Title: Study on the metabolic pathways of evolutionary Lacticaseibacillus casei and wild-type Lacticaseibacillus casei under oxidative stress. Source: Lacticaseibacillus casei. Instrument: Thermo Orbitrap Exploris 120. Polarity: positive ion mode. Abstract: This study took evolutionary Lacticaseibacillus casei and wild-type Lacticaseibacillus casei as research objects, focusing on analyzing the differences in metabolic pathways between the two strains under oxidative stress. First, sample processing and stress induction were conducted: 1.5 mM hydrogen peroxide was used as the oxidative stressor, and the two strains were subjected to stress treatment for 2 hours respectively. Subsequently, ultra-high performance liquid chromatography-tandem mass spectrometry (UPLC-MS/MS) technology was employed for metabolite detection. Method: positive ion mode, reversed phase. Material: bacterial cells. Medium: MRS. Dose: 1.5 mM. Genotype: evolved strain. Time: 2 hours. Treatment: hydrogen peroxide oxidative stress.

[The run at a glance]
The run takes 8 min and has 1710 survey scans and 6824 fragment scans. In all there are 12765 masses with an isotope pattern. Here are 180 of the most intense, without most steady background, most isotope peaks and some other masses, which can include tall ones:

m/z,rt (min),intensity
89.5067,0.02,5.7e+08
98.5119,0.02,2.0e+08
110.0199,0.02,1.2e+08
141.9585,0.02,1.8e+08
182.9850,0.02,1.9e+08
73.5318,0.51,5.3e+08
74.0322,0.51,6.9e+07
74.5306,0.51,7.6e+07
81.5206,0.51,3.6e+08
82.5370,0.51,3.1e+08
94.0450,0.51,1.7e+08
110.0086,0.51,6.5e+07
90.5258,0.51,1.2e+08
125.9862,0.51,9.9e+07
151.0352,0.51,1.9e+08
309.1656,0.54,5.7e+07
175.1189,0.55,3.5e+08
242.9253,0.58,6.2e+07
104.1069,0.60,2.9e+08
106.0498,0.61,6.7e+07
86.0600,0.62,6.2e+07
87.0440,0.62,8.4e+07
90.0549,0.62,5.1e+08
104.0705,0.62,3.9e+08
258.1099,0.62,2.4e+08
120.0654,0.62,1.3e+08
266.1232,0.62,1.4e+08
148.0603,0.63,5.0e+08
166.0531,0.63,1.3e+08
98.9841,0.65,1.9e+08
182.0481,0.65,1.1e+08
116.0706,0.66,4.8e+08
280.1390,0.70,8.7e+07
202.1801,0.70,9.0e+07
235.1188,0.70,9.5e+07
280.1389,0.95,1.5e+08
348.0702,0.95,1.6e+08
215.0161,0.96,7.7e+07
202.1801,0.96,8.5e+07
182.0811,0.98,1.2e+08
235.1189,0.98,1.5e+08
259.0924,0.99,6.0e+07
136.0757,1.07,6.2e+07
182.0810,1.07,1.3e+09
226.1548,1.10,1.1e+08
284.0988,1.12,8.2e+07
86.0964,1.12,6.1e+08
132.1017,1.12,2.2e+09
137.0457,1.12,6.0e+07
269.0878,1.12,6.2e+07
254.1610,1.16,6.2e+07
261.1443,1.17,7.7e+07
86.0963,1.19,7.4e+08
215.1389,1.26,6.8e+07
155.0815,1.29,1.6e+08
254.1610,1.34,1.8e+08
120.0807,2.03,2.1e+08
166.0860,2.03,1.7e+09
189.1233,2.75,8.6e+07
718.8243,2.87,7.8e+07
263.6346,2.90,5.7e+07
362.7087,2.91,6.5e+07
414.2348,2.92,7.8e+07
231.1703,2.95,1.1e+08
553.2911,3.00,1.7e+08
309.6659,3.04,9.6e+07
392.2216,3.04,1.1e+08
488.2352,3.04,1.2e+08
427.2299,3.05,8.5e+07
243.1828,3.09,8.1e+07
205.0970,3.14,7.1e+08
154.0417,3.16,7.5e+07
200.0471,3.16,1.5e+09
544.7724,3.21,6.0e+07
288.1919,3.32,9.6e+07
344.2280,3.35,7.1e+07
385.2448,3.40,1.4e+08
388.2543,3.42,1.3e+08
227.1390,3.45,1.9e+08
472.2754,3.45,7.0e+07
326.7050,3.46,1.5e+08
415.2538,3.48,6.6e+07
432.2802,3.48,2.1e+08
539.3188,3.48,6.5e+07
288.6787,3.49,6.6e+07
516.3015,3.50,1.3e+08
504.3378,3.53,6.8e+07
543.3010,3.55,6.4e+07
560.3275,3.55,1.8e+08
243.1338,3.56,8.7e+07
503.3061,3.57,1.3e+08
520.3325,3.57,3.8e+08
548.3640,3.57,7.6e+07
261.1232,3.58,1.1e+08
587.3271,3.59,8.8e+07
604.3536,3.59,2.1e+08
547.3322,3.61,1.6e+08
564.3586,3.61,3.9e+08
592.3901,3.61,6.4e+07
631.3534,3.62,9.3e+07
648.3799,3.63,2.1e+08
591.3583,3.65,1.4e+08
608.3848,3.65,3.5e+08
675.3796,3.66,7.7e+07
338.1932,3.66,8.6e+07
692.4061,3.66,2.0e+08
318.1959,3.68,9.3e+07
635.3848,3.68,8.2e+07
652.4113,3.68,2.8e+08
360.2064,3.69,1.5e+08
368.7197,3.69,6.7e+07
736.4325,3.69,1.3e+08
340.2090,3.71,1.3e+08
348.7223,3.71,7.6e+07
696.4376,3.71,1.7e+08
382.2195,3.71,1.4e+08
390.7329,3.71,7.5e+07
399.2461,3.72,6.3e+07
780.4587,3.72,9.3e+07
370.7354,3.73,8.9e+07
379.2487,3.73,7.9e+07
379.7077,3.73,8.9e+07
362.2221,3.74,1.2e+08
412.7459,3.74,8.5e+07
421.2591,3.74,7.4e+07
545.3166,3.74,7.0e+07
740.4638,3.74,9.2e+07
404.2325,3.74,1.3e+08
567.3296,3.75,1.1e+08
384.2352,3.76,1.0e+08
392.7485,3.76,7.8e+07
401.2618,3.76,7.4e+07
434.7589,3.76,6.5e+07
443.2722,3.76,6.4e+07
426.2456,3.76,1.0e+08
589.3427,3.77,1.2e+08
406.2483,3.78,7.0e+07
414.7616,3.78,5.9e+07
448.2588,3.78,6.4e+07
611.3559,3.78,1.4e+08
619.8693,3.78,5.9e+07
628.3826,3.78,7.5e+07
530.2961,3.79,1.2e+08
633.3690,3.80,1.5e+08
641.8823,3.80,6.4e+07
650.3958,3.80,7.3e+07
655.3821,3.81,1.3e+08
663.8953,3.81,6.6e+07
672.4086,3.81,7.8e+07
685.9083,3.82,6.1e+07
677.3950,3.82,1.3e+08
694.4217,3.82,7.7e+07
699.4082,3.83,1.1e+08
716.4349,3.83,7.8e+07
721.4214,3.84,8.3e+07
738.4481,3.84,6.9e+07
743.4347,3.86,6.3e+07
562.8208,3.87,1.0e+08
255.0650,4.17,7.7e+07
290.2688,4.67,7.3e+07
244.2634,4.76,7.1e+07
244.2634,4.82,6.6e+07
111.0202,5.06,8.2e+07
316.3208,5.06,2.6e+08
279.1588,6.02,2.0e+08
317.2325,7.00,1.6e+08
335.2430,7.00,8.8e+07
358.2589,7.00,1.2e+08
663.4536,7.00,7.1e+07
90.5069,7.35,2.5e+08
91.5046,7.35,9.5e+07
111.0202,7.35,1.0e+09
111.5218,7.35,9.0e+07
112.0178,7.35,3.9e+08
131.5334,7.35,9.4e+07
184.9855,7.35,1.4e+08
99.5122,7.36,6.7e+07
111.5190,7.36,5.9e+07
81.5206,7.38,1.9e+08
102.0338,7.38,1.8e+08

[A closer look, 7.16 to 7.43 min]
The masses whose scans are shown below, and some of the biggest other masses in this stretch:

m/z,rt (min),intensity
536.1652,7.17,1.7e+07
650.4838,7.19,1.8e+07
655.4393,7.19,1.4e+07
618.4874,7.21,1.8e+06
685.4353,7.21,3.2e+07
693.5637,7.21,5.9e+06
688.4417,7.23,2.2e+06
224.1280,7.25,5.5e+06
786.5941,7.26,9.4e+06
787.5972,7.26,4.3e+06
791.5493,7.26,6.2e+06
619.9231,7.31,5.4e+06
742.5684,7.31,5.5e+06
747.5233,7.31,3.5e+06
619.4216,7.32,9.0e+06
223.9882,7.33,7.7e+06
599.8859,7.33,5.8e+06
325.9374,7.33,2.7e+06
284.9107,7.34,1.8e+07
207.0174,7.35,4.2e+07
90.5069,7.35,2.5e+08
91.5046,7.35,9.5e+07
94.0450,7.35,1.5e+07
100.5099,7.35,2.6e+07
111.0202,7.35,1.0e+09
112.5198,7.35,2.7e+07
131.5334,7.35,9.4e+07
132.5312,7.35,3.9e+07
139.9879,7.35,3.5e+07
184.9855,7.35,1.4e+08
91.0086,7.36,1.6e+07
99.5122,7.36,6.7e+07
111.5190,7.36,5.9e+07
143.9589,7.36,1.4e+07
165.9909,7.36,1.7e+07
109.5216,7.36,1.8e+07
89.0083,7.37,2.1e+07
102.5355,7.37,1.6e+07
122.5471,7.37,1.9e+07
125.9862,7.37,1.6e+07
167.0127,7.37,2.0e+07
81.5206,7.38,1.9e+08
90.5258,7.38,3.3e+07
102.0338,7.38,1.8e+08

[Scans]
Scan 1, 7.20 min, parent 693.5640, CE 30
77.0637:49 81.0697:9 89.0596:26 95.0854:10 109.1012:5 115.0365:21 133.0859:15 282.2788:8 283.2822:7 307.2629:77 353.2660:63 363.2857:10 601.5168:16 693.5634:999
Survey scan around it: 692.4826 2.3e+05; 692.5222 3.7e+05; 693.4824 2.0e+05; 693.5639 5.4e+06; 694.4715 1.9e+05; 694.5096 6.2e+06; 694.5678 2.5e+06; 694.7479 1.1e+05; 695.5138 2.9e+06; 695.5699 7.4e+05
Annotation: Ion formula probably C40H78NaO7+. Estimated probability 0.82.
Annotated peaks:
81.0697: C6H9+
95.0854: C7H11+
109.1012: C8H13+
115.0365: C3H8NaO3+
307.2629: C20H35O2+
353.2660: C19H38NaO4+
363.2857: C21H40NaO3+
601.5168: C37H70NaO4+
693.5634: precursor

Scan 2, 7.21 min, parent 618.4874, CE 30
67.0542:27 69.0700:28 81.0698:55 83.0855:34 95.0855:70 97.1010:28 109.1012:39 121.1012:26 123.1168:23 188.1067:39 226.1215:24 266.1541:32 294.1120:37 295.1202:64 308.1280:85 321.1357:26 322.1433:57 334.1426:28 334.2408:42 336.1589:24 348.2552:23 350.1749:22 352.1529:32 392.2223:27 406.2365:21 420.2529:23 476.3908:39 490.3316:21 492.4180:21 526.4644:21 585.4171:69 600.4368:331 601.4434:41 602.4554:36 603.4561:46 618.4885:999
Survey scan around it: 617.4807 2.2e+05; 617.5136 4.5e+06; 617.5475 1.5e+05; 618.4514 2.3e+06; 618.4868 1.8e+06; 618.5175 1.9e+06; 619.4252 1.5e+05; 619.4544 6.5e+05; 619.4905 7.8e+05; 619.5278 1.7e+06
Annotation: Fragments with one fitting formula: 123.1168 C9H15+, 121.1012 C9H13+, 109.1012 C8H13+, 97.1010 C7H13+, 95.0855 C7H11+, 83.0855 C6H11+, 81.0698 C6H9+, 69.0700 C5H9+, 67.0542 C5H7+. Formula: undetermined. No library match. The spectrum may be mixed.

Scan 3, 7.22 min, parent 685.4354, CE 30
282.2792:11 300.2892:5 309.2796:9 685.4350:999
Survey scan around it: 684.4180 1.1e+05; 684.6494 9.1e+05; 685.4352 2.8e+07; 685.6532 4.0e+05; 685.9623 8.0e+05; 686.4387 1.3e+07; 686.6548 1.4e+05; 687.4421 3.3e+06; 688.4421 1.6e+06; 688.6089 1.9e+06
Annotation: Composition C42H63NaO4P+; not identified further. Another ion of the same compound would help confirm this.

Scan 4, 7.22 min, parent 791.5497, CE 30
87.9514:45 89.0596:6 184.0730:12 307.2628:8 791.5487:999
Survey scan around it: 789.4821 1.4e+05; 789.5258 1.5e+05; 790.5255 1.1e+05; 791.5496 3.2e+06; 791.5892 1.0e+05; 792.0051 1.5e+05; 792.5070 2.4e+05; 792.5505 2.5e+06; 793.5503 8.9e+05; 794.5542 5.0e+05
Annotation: Composition C40H80NaO13+; not identified further. Another ion of the same compound would help confirm this.

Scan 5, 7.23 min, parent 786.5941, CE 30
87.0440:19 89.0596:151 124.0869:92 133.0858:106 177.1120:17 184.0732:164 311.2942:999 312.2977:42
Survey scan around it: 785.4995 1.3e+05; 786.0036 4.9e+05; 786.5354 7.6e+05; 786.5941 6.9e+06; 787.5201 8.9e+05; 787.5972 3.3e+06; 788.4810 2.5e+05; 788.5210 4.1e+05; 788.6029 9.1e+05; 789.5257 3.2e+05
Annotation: [M+NH4]+ of C40H80O13; a weak lead is CCCCCCCCCCCCCCCCCC(=O)OCCOCCOCCOCCOCCOCCOCCOCCOCCOCCOCCO or something close to it. Estimated probability 0.67. Class: Fatty Acyls.
Annotated peaks:
89.0596: C4H9O2+
133.0858: C6H13O3+
311.2942: C20H39O2+

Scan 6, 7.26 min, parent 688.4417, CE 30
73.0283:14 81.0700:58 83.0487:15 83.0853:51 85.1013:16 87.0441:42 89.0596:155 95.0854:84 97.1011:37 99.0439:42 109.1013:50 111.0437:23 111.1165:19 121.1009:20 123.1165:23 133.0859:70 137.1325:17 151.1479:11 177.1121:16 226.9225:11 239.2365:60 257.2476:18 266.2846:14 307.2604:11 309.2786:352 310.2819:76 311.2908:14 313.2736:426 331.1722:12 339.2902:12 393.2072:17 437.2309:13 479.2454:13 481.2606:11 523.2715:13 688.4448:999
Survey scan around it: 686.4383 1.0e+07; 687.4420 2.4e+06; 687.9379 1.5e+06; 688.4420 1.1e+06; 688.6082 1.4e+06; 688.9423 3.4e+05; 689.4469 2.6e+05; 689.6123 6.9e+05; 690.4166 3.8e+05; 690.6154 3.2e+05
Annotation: Fragments with one fitting formula: 133.0859 C6H13O3+, 123.1165 C9H15+, 111.0437 C6H7O2+, 109.1013 C8H13+, 99.0439 C5H7O2+, 97.1011 C7H13+, 95.0854 C7H11+, 89.0596 C4H9O2+, 87.0441 C4H7O2+, 83.0853 C6H11+, 81.0700 C6H9+. Formula: undetermined. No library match. The spectrum may be mixed.

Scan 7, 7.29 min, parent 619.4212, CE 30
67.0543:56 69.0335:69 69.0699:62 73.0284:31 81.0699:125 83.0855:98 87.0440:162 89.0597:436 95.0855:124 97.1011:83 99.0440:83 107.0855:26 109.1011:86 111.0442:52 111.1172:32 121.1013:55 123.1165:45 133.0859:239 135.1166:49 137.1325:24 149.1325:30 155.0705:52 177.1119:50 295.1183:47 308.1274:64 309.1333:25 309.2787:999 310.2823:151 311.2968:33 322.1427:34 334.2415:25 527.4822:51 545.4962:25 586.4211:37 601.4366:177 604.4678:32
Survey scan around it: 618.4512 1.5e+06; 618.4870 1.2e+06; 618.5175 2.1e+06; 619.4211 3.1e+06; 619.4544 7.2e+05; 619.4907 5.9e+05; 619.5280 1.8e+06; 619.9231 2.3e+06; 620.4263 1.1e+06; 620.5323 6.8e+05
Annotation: Fragments with one fitting formula: 155.0705 C8H11O3+, 133.0859 C6H13O3+, 121.1013 C9H13+, 111.0442 C6H7O2+, 109.1011 C8H13+, 99.0440 C5H7O2+, 97.1011 C7H13+, 95.0855 C7H11+, 89.0597 C4H9O2+, 87.0440 C4H7O2+, 83.0855 C6H11+, 81.0699 C6H9+, 69.0699 C5H9+, 69.0335 C4H5O+, 67.0543 C5H7+. Formula candidates: C36H59O8+ 0.47. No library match. The spectrum may be mixed.

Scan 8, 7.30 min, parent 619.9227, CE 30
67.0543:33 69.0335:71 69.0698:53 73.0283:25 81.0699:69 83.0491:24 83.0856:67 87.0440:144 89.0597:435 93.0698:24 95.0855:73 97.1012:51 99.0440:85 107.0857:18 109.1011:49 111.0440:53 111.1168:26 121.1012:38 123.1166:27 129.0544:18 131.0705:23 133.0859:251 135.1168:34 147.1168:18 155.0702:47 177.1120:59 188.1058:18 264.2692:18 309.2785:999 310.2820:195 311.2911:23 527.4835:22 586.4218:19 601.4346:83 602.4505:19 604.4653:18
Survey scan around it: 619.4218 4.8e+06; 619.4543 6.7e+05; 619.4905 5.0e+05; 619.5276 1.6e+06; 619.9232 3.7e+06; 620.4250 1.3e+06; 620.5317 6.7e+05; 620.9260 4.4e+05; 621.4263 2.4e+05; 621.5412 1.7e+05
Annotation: Fragments with one fitting formula: 133.0859 C6H13O3+, 111.0440 C6H7O2+, 99.0440 C5H7O2+, 97.1012 C7H13+, 95.0855 C7H11+, 89.0597 C4H9O2+, 87.0440 C4H7O2+, 83.0856 C6H11+, 81.0699 C6H9+, 69.0698 C5H9+, 69.0335 C4H5O+. Formula: undetermined. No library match. The spectrum may be mixed.

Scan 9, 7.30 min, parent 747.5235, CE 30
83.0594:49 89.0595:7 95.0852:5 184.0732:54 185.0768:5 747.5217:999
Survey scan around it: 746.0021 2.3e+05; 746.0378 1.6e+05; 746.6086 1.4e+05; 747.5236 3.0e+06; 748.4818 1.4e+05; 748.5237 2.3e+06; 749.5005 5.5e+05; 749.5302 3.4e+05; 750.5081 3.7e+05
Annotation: Fragments with one fitting formula: 95.0852 C7H11+, 89.0595 C4H9O2+. Formula: undetermined. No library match.

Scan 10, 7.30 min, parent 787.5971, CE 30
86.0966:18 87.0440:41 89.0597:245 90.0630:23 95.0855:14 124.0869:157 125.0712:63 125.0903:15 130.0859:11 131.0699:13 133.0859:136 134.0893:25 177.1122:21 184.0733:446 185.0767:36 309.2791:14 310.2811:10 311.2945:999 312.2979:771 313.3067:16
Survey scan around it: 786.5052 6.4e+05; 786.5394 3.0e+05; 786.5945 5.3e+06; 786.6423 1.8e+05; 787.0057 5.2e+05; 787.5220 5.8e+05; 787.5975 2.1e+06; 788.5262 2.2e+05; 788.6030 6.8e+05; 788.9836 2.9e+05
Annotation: Fragments with one fitting formula: 133.0859 C6H13O3+, 125.0712 C6H9N2O+, 124.0869 C6H10N3+, 89.0597 C4H9O2+. Formula: undetermined. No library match.

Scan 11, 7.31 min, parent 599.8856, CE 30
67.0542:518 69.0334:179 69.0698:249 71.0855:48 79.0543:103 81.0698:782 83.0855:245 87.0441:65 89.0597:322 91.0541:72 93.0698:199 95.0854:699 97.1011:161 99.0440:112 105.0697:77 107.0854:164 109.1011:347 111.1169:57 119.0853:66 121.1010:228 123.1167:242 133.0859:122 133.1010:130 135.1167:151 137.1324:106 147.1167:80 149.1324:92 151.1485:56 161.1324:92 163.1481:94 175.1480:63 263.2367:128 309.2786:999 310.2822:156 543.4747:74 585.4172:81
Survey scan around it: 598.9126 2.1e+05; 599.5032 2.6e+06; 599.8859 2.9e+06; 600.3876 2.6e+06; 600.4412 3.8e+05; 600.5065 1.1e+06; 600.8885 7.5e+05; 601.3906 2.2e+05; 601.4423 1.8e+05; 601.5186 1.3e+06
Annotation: Fragments with one fitting formula: 163.1481 C12H19+, 161.1324 C12H17+, 151.1485 C11H19+, 149.1324 C11H17+, 147.1167 C11H15+, 137.1324 C10H17+, 135.1167 C10H15+, 133.1010 C10H13+, 133.0859 C6H13O3+, 123.1167 C9H15+, 121.1010 C9H13+, 119.0853 C9H11+, 111.1169 C8H15+, 109.1011 C8H13+, 107.0854 C8H11+, 105.0697 C8H9+, 99.0440 C5H7O2+, 97.1011 C7H13+, 95.0854 C7H11+, 93.0698 C7H9+, 91.0541 C7H7+, 89.0597 C4H9O2+, 87.0441 C4H7O2+, 83.0855 C6H11+, 81.0698 C6H9+, 79.0543 C6H7+, 69.0698 C5H9+, 69.0334 C4H5O+, 67.0542 C5H7+. Formula: undetermined. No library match. The spectrum may be mixed.

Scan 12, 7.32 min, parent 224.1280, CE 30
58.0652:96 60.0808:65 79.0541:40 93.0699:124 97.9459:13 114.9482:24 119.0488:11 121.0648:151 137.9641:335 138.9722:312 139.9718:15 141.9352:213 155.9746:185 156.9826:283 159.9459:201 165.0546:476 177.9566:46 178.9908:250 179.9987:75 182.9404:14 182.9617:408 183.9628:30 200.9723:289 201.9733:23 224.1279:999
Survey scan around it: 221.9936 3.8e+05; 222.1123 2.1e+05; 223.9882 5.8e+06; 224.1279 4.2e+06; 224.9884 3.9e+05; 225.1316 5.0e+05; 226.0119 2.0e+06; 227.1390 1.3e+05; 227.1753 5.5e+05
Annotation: Ion formula probably C12H18NO3+. Some main peaks are unassigned, so the spectrum may be mixed. The spectrum may be mixed.

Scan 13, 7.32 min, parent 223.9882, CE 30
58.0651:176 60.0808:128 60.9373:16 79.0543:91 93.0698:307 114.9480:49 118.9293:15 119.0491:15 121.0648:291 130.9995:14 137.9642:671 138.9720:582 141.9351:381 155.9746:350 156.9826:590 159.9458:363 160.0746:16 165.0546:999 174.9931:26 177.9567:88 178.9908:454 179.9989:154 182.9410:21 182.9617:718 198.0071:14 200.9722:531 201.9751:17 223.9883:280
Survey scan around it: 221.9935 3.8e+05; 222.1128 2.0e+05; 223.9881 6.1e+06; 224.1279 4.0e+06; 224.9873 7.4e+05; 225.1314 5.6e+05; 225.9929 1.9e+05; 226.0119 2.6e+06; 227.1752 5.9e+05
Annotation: Reads as iron adduct ion (FeC7H8N2O3+). Estimated probability 0.87.

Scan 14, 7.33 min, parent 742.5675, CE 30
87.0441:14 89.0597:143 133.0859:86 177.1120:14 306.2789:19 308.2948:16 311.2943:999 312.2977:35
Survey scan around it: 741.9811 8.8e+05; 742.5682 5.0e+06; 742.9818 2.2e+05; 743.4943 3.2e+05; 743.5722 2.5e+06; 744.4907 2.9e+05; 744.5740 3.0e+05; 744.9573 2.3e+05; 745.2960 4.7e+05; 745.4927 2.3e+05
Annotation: [M+NH4]+ of C38H76O12; a weak lead is CCCCCCCCCCCCCCCCCC(=O)OCCOCCOCCOCCOCCOCCOCCOCCOCCOCCO or something close to it. Estimated probability 0.69. Class: Fatty Acyls.
Annotated peaks:
89.0597: C4H9O2+
133.0859: C6H13O3+
311.2943: C20H39O2+

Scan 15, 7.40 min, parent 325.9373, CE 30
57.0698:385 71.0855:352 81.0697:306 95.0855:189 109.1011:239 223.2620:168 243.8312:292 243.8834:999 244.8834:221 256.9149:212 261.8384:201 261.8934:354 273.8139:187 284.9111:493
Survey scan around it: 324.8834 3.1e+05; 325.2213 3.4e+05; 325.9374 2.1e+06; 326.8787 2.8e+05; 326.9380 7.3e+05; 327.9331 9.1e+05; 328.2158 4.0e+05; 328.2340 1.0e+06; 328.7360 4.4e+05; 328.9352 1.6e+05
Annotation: Fragments with one fitting formula: 109.1011 C8H13+, 95.0855 C7H11+, 81.0697 C6H9+, 71.0855 C5H11+, 57.0698 C4H9+. Formula: undetermined. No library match.

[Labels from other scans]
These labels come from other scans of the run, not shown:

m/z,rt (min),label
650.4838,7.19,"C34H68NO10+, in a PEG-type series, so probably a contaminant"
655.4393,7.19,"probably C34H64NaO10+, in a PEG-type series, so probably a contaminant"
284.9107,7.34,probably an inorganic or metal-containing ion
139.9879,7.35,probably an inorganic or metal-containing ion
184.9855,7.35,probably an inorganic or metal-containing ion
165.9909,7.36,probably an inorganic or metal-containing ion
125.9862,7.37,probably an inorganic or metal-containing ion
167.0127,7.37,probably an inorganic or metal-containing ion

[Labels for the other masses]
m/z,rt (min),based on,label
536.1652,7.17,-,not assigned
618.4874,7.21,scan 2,not assigned
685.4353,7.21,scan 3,probably C42H63NaO4P+
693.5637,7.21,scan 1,tentatively C40H78NaO7+
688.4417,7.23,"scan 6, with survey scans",probably an isotope peak of 685.4353
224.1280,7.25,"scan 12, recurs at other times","tentatively C12H18NO3+ (the spectrum may be mixed) (perhaps background, or a peak's tail)"
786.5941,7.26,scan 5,"tentatively CCCCCCCCCCCCCCCCCC(=O)OCCOCCOCCOCCOCCOCCOCCOCCOCCOCCOCCO or an isomer, C40H80O13 [M+NH4]+, usually a lab contaminant"
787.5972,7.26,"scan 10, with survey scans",probably an isotope peak of 786.5941
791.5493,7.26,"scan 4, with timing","probably [M+Na]+ of the molecule that gives 786.5941 (C40H80O13), usually a lab contaminant"
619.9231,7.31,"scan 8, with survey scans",probably an isotope peak of 619.4216
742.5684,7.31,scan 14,"tentatively CCCCCCCCCCCCCCCCCC(=O)OCCOCCOCCOCCOCCOCCOCCOCCOCCOCCO or an isomer, C38H76O12 [M+NH4]+, usually a lab contaminant"
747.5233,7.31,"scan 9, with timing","probably [M+Na]+ of the molecule that gives 742.5684 (C38H76O12), usually a lab contaminant"
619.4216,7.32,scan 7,not assigned
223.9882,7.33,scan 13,probably an iron adduct ion
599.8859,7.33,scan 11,not assigned
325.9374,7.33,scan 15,not assigned
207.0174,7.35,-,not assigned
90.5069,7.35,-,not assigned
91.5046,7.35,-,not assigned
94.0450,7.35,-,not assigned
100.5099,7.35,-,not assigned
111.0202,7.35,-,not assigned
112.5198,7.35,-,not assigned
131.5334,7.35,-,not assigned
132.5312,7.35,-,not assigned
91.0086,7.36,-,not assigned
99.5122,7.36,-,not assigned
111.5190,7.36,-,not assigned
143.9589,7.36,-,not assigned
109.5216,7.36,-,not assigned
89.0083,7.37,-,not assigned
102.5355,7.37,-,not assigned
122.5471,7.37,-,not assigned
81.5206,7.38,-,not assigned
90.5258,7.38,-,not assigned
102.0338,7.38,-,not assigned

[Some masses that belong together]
- At 7.26 min, 2 masses probably come from one molecule, tentatively CCCCCCCCCCCCCCCCCC(=O)OCCOCCOCCOCCOCCOCCOCCOCCOCCOCCOCCO or an isomer (C40H80O13), usually a lab contaminant: 786.5941 [M+NH4]+ and 791.5493 [M+Na]+.
- At 7.31 min, 2 masses probably come from one molecule, tentatively CCCCCCCCCCCCCCCCCC(=O)OCCOCCOCCOCCOCCOCCOCCOCCOCCOCCO or an isomer (C38H76O12), usually a lab contaminant: 742.5684 [M+NH4]+ and 747.5233 [M+Na]+.